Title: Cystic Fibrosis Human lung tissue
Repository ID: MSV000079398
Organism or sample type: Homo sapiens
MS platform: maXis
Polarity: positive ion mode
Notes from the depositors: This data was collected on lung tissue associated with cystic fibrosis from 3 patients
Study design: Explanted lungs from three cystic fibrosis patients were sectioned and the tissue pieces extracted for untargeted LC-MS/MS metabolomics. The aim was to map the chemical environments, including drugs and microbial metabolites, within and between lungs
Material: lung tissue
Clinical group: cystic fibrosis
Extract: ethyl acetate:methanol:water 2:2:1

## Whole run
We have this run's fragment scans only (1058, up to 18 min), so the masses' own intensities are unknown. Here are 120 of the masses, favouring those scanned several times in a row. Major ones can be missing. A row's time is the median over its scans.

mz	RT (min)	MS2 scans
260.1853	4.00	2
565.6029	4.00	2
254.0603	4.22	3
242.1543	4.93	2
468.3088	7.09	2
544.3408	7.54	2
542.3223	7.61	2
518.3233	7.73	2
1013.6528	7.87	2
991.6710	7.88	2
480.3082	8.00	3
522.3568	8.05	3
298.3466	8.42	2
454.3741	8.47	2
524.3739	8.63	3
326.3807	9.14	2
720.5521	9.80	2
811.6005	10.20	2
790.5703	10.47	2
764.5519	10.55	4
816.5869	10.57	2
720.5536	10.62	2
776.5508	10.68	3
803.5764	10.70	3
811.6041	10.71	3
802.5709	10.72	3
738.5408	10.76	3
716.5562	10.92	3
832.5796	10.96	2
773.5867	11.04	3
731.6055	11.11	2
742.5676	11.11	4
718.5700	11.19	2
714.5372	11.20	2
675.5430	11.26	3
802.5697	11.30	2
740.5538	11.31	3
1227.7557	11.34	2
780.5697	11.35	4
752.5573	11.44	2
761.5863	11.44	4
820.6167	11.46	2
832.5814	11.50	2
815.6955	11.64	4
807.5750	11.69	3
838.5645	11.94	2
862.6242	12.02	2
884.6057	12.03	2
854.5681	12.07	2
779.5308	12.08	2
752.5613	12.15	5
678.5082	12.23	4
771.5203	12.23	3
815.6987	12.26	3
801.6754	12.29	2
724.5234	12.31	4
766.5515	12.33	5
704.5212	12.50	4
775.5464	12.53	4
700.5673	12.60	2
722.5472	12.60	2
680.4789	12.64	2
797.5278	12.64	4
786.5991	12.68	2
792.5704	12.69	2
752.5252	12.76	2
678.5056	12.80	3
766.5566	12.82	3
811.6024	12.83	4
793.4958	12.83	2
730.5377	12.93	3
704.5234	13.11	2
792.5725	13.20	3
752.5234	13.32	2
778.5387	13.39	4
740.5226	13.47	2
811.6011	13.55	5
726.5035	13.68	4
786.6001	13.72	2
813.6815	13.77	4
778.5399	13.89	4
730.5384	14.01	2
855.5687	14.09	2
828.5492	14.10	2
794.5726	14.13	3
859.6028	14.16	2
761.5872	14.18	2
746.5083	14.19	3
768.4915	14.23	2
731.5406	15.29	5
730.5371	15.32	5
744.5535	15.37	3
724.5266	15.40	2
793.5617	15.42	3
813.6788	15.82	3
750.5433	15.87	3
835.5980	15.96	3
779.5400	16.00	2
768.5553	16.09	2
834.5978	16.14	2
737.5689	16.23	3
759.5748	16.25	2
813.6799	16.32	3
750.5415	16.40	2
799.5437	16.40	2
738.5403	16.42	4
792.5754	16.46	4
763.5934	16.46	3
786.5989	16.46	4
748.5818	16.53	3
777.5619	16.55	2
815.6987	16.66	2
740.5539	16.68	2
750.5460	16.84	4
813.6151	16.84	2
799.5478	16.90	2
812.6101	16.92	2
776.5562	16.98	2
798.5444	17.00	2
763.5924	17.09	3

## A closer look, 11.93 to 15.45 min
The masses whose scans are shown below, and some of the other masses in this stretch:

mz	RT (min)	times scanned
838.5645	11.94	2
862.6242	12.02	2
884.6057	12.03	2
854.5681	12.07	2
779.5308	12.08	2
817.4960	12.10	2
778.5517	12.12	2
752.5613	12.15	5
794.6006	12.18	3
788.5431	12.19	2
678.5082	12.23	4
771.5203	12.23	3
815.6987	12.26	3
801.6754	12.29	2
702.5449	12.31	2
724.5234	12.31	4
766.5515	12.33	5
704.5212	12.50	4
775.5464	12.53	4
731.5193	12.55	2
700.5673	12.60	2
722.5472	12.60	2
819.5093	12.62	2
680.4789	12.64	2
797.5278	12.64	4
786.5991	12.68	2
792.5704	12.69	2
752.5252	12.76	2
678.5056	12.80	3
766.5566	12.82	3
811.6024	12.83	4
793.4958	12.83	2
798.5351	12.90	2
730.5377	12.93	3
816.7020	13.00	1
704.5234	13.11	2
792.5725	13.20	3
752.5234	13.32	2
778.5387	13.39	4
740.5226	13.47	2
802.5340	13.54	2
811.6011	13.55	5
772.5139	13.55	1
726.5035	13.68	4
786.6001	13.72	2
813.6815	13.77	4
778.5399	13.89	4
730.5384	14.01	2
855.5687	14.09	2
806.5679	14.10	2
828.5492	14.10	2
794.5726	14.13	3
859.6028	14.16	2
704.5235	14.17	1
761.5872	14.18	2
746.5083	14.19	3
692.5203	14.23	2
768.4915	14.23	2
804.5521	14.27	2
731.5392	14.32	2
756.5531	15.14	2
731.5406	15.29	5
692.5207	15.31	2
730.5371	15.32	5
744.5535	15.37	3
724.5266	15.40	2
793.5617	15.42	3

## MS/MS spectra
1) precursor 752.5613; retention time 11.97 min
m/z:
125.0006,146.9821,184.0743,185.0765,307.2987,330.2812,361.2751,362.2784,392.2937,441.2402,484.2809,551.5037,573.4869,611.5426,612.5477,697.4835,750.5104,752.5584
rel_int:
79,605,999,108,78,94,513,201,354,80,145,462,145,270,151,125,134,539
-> Composition C43H79NO7P+; not identified further. Confidence 0.93. Likely class: Glycerophospholipids.
Peak formulas, by exact mass:
- 752.5584: C43H79NO7P+ (precursor)
- 612.5477: C37H75NO3P+
- 611.5426: C41H71O3+
- 573.4869: C37H65O4+
- 551.5037: C35H67O4+
- 484.2809: C25H43NO6P+
- 441.2402: C23H38O6P+
- 361.2751: C23H37O3+
- 330.2812: C22H36NO+
- 307.2987: C21H39O+

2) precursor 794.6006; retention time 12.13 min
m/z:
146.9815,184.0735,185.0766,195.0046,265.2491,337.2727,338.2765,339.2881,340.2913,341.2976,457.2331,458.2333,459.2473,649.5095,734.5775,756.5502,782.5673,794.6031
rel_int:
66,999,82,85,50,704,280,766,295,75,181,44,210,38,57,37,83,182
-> Ion C46H85NO7P+, likely [M+H]+ of C46H84NO7P; structure open. Confidence 0.92. Likely class: Glycerophospholipids.
Peak formulas, by exact mass:
- 794.6031: C46H85NO7P+ (precursor)
- 459.2473: C23H40O7P+
- 458.2333: C22H37NO7P+
- 457.2331: C23H38O7P+
- 339.2881: C21H39O3+
- 337.2727: C21H37O3+
- 195.0046: C5H8O6P+

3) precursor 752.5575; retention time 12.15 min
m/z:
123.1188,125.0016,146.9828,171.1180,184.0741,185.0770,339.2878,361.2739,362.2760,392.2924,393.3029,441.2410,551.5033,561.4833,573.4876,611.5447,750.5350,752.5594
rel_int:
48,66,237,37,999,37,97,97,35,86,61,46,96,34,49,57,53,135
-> Composition C43H79NO7P+; not identified further. Confidence 0.93. Likely class: Glycerophospholipids.
Peak formulas, by exact mass:
- 752.5594: C43H79NO7P+ (precursor)
- 611.5447: C41H71O3+
- 573.4876: C37H65O4+
- 551.5033: C35H67O4+
- 441.2410: C23H38O6P+
- 361.2739: C23H37O3+
- 339.2878: C21H39O3+

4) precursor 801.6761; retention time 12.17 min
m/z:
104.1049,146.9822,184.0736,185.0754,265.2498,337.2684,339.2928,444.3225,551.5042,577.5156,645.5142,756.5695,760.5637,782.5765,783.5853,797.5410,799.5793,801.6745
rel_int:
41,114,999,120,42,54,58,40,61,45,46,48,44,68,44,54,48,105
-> A weak lead: SM 41:2;O2, C46H91N2O6P, [M+H]+. The selected precursor is its M+2 isotope peak. Confidence 0.61.

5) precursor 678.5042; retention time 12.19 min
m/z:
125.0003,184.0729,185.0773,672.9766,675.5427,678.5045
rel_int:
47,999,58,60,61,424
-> Fragments are those of a phosphatidylcholine. Mass fits PC 28:0, C36H72NO8P, as [M+H]+.

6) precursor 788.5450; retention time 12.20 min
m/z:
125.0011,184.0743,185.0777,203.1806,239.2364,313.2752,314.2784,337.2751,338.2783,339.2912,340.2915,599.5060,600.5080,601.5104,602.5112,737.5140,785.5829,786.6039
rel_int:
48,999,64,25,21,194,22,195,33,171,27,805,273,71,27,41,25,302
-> Ion formula probably C42H79NO10P+. Confidence 0.84. Likely class: Glycerophospholipids.
Peak formulas, by exact mass:
- 599.5060: C39H67O4+
- 339.2912: C21H39O3+
- 337.2751: C21H37O3+
- 313.2752: C19H37O3+

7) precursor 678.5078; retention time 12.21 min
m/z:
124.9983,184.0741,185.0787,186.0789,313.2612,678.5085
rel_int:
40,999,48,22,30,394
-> Fragments are those of a phosphatidylcholine. Mass fits PC 28:0, C36H72NO8P, as [M+H]+. Sum composition; the individual chains are not resolved.

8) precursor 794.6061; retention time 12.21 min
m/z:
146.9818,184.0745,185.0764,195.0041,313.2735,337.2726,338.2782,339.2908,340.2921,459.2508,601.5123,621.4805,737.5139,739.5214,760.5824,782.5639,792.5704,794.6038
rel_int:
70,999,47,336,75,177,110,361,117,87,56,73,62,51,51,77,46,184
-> Ion C46H85NO7P+, likely [M+H]+ of C46H84NO7P; structure open. Confidence 0.91. Likely class: Glycerophospholipids.
Peak formulas, by exact mass:
- 794.6038: C46H85NO7P+ (precursor)
- 621.4805: C34H70O7P+
- 459.2508: C23H40O7P+
- 339.2908: C21H39O3+
- 337.2726: C21H37O3+
- 313.2735: C19H37O3+
- 195.0041: C5H8O6P+

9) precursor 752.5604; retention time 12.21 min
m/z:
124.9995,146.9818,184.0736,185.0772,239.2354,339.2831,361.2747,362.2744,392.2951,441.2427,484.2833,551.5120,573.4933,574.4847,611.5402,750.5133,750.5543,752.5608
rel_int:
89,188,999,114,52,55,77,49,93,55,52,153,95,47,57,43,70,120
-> Composition C43H79NO7P+; not identified further. Confidence 0.93. Likely class: Glycerophospholipids.
Peak formulas, by exact mass:
- 611.5402: C41H71O3+
- 574.4847: C36H64NO4+
- 573.4933: C37H65O4+
- 484.2833: C25H43NO6P+
- 441.2427: C23H38O6P+
- 361.2747: C23H37O3+
- 239.2354: C16H31O+

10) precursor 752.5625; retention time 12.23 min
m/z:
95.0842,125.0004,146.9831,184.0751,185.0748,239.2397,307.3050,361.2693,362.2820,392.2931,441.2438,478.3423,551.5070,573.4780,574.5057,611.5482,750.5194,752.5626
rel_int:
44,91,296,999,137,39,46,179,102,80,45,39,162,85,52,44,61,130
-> Composition C43H79NO7P+; not identified further. Confidence 0.93. Likely class: Glycerophospholipids.
Peak formulas, by exact mass:
- 752.5626: C43H79NO7P+ (precursor)
- 441.2438: C23H38O6P+
- 95.0842: C7H11+

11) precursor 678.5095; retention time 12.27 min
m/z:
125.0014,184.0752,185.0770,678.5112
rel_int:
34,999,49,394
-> Ion C36H73NO8P+, likely [M+H]+ of C36H72NO8P; structure open. Confidence 1.00. Likely class: Glycerophospholipids.

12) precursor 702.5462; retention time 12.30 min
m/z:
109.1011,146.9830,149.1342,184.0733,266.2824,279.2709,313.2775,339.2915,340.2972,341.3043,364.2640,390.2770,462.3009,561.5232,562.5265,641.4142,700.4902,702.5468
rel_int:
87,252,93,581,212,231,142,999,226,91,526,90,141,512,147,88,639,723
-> Composition C39H77NO7P+; not identified further. Confidence 0.93. Likely class: Glycerophospholipids.
Peak formulas, by exact mass:
- 702.5468: C39H77NO7P+ (precursor)
- 561.5232: C37H69O3+
- 462.3009: C23H45NO6P+
- 390.2770: C20H41NO4P+
- 341.3043: C21H41O3+
- 339.2915: C21H39O3+
- 279.2709: C19H35O+
- 266.2824: C18H36N+
- 149.1342: C11H17+
- 109.1011: C8H13+

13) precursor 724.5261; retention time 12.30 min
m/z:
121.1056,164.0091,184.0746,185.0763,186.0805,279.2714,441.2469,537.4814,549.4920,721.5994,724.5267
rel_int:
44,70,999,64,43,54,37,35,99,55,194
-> Composition C39H76NNaO7P+; not identified further. Confidence 0.91. Likely class: Glycerophospholipids. Another ion of the same compound would help confirm this.
Peak formulas, by exact mass:
- 724.5267: C39H76NNaO7P+ (precursor)
- 164.0091: C2H8NNaO4P+

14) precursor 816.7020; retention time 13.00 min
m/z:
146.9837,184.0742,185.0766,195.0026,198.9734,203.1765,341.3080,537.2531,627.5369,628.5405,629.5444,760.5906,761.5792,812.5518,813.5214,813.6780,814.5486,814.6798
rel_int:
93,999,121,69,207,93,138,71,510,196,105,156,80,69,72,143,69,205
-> Probably SM 42:1;O2, C47H95N2O6P, as [M+H]+. The selected precursor is its M+1 isotope peak. Confidence 0.71.

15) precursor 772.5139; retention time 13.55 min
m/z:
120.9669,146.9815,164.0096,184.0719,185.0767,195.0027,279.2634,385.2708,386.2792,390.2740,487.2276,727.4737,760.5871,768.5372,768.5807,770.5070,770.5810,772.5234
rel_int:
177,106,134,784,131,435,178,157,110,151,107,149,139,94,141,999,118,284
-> Ion formula probably C41H75NO10P+.

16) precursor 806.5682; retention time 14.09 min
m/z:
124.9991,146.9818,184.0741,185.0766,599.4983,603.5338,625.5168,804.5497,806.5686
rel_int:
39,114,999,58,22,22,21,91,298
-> Ion C46H81NO8P+, likely [M+H]+ of C46H80NO8P; structure open. Confidence 0.93. Likely class: Glycerophospholipids.

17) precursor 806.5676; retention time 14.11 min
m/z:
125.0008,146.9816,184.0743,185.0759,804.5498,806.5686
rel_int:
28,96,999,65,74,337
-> Ion C46H81NO8P+, likely [M+H]+ of C46H80NO8P; structure open. Confidence 0.93. Likely class: Glycerophospholipids.

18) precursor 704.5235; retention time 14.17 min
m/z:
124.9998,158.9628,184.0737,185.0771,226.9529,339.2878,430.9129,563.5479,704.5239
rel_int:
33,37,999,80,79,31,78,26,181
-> Fragments are those of a phosphatidylcholine. Mass fits PC 30:1, C38H74NO8P, as [M+H]+.

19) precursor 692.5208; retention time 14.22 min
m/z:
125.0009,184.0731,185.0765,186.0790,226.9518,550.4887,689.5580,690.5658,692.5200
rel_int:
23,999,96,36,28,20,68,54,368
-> Lipid: PC 29:0 (C37H74NO8P, [M+H]+).

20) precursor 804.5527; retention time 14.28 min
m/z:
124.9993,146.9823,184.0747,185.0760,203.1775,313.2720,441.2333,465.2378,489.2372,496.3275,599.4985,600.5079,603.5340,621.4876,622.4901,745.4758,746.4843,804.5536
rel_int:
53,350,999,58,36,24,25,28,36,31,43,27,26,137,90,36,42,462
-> Composition C44H80NNaO8P+; not identified further. Confidence 0.98. Likely class: Glycerophospholipids.
Peak formulas, by exact mass:
- 804.5536: C44H80NNaO8P+ (precursor)
- 622.4901: C35H70NNaO4P+

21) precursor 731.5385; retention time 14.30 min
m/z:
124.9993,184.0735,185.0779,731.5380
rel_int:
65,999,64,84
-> Probably PC 32:2, C40H76NO8P, as [M+H]+. The selected precursor is its M+1 isotope peak. Confidence 0.79.

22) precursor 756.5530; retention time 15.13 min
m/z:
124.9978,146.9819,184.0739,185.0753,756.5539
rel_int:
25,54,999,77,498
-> Ion C42H79NO8P+, likely [M+H]+ of C42H78NO8P; structure open. Confidence 0.98. Likely class: Glycerophospholipids.

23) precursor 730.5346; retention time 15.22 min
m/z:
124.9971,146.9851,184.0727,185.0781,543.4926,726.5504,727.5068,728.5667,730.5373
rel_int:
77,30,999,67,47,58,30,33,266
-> Ion C40H77NO8P+, likely [M+H]+ of C40H76NO8P; structure open. Confidence 0.94. Likely class: Glycerophospholipids.
Peak formulas, by exact mass:
- 730.5373: C40H77NO8P+ (precursor)
- 543.4926: C33H68O3P+

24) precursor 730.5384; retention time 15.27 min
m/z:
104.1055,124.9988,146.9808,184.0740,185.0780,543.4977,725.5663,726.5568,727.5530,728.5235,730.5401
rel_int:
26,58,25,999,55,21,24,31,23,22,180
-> Ion C40H77NO8P+, likely [M+H]+ of C40H76NO8P; structure open. Confidence 0.94. Likely class: Glycerophospholipids.

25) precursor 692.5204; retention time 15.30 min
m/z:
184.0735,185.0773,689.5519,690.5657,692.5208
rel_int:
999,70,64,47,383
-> Lipid PC 29:0 (C37H74NO8P, [M+H]+); chains and positions are not fixed. Confidence 0.99.

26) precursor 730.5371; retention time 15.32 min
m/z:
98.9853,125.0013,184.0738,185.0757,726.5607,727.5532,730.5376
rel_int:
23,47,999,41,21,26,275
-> Lipid: PC 32:2 (C40H76NO8P, [M+H]+).

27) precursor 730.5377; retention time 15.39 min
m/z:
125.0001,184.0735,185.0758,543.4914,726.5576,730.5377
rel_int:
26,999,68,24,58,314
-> [M+H]+ of PC 32:2, C40H76NO8P (rule-based lipid annotation).

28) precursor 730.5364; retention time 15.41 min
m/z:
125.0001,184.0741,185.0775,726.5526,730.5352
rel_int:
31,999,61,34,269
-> [M+H]+ of PC 32:2, C40H76NO8P (rule-based lipid annotation).

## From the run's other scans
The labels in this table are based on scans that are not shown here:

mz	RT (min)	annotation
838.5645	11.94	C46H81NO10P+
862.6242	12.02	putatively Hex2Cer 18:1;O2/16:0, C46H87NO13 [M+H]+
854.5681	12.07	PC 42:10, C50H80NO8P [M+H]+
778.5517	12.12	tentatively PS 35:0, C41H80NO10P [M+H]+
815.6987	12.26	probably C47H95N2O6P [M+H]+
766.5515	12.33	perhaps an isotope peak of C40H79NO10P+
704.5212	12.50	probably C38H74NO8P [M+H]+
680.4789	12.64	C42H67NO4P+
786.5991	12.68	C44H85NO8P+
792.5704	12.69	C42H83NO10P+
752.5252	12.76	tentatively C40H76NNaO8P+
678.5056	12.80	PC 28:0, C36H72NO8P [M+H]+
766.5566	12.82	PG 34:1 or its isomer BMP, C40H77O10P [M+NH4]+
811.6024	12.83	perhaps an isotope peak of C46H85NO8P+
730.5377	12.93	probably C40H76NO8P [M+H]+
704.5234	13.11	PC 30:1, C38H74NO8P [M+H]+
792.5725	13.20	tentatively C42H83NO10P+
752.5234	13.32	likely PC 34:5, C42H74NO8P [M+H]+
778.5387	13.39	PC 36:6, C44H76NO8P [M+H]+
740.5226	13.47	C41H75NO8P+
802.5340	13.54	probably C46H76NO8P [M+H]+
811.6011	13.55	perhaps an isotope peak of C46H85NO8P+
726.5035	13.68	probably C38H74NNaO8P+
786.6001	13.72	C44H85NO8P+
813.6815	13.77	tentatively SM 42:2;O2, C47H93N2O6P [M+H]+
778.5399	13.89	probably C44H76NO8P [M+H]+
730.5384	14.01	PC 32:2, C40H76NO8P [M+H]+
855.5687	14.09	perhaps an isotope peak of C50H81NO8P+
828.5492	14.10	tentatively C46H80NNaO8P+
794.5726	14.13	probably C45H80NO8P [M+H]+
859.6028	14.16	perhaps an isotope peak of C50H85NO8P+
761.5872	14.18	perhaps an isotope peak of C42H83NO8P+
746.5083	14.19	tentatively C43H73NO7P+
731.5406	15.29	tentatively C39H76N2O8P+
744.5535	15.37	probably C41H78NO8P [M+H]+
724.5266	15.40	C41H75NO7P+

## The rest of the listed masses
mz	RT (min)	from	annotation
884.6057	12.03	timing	probably [M+Na]+ of the molecule that gives 862.6242 (putatively Hex2Cer 18:1;O2/16:0)
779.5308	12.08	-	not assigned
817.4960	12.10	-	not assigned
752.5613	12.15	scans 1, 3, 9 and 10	C43H79NO7P+
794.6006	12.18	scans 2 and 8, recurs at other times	probably C46H84NO7P [M+H]+ (perhaps background, or a peak's tail)
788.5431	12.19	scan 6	tentatively C42H79NO10P+
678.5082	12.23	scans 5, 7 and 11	PC 28:0, C36H72NO8P [M+H]+
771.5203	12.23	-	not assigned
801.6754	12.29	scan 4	perhaps an isotope peak of C46H92N2O6P+
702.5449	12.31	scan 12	C39H77NO7P+
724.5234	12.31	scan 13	probably C39H76NNaO7P+
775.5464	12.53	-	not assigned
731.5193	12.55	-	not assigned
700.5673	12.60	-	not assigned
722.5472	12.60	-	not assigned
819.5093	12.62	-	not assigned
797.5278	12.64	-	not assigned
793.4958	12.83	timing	probably [M+2Na-H]+ of the molecule that gives 766.5566 (PG 34:1 or its isomer BMP)
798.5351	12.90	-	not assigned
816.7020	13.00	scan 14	perhaps an isotope peak of C47H96N2O6P+
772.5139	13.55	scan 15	tentatively C41H75NO10P+
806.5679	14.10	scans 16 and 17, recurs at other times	probably C46H80NO8P [M+H]+ (perhaps background, or a peak's tail)
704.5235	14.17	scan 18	PC 30:1, C38H74NO8P [M+H]+
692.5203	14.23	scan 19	PC 29:0, C37H74NO8P [M+H]+
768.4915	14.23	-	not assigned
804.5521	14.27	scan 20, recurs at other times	C44H80NNaO8P+ (perhaps background, or a peak's tail)
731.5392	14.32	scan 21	perhaps an isotope peak of C40H77NO8P+
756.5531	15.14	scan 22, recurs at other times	probably C42H78NO8P [M+H]+ (perhaps background, or a peak's tail)
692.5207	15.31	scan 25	PC 29:0, C37H74NO8P [M+H]+
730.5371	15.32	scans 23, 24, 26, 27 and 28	PC 32:2, C40H76NO8P [M+H]+
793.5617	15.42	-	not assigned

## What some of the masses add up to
- At 12.02 min, 2 masses probably come from one molecule, putatively Hex2Cer 18:1;O2/16:0 (C46H87NO13): 862.6242 [M+H]+ and 884.6057 [M+Na]+.
- At 12.82 min, 2 masses probably come from one molecule, PG 34:1 or its isomer BMP (C40H77O10P): 766.5566 [M+NH4]+ and 793.4958 [M+2Na-H]+.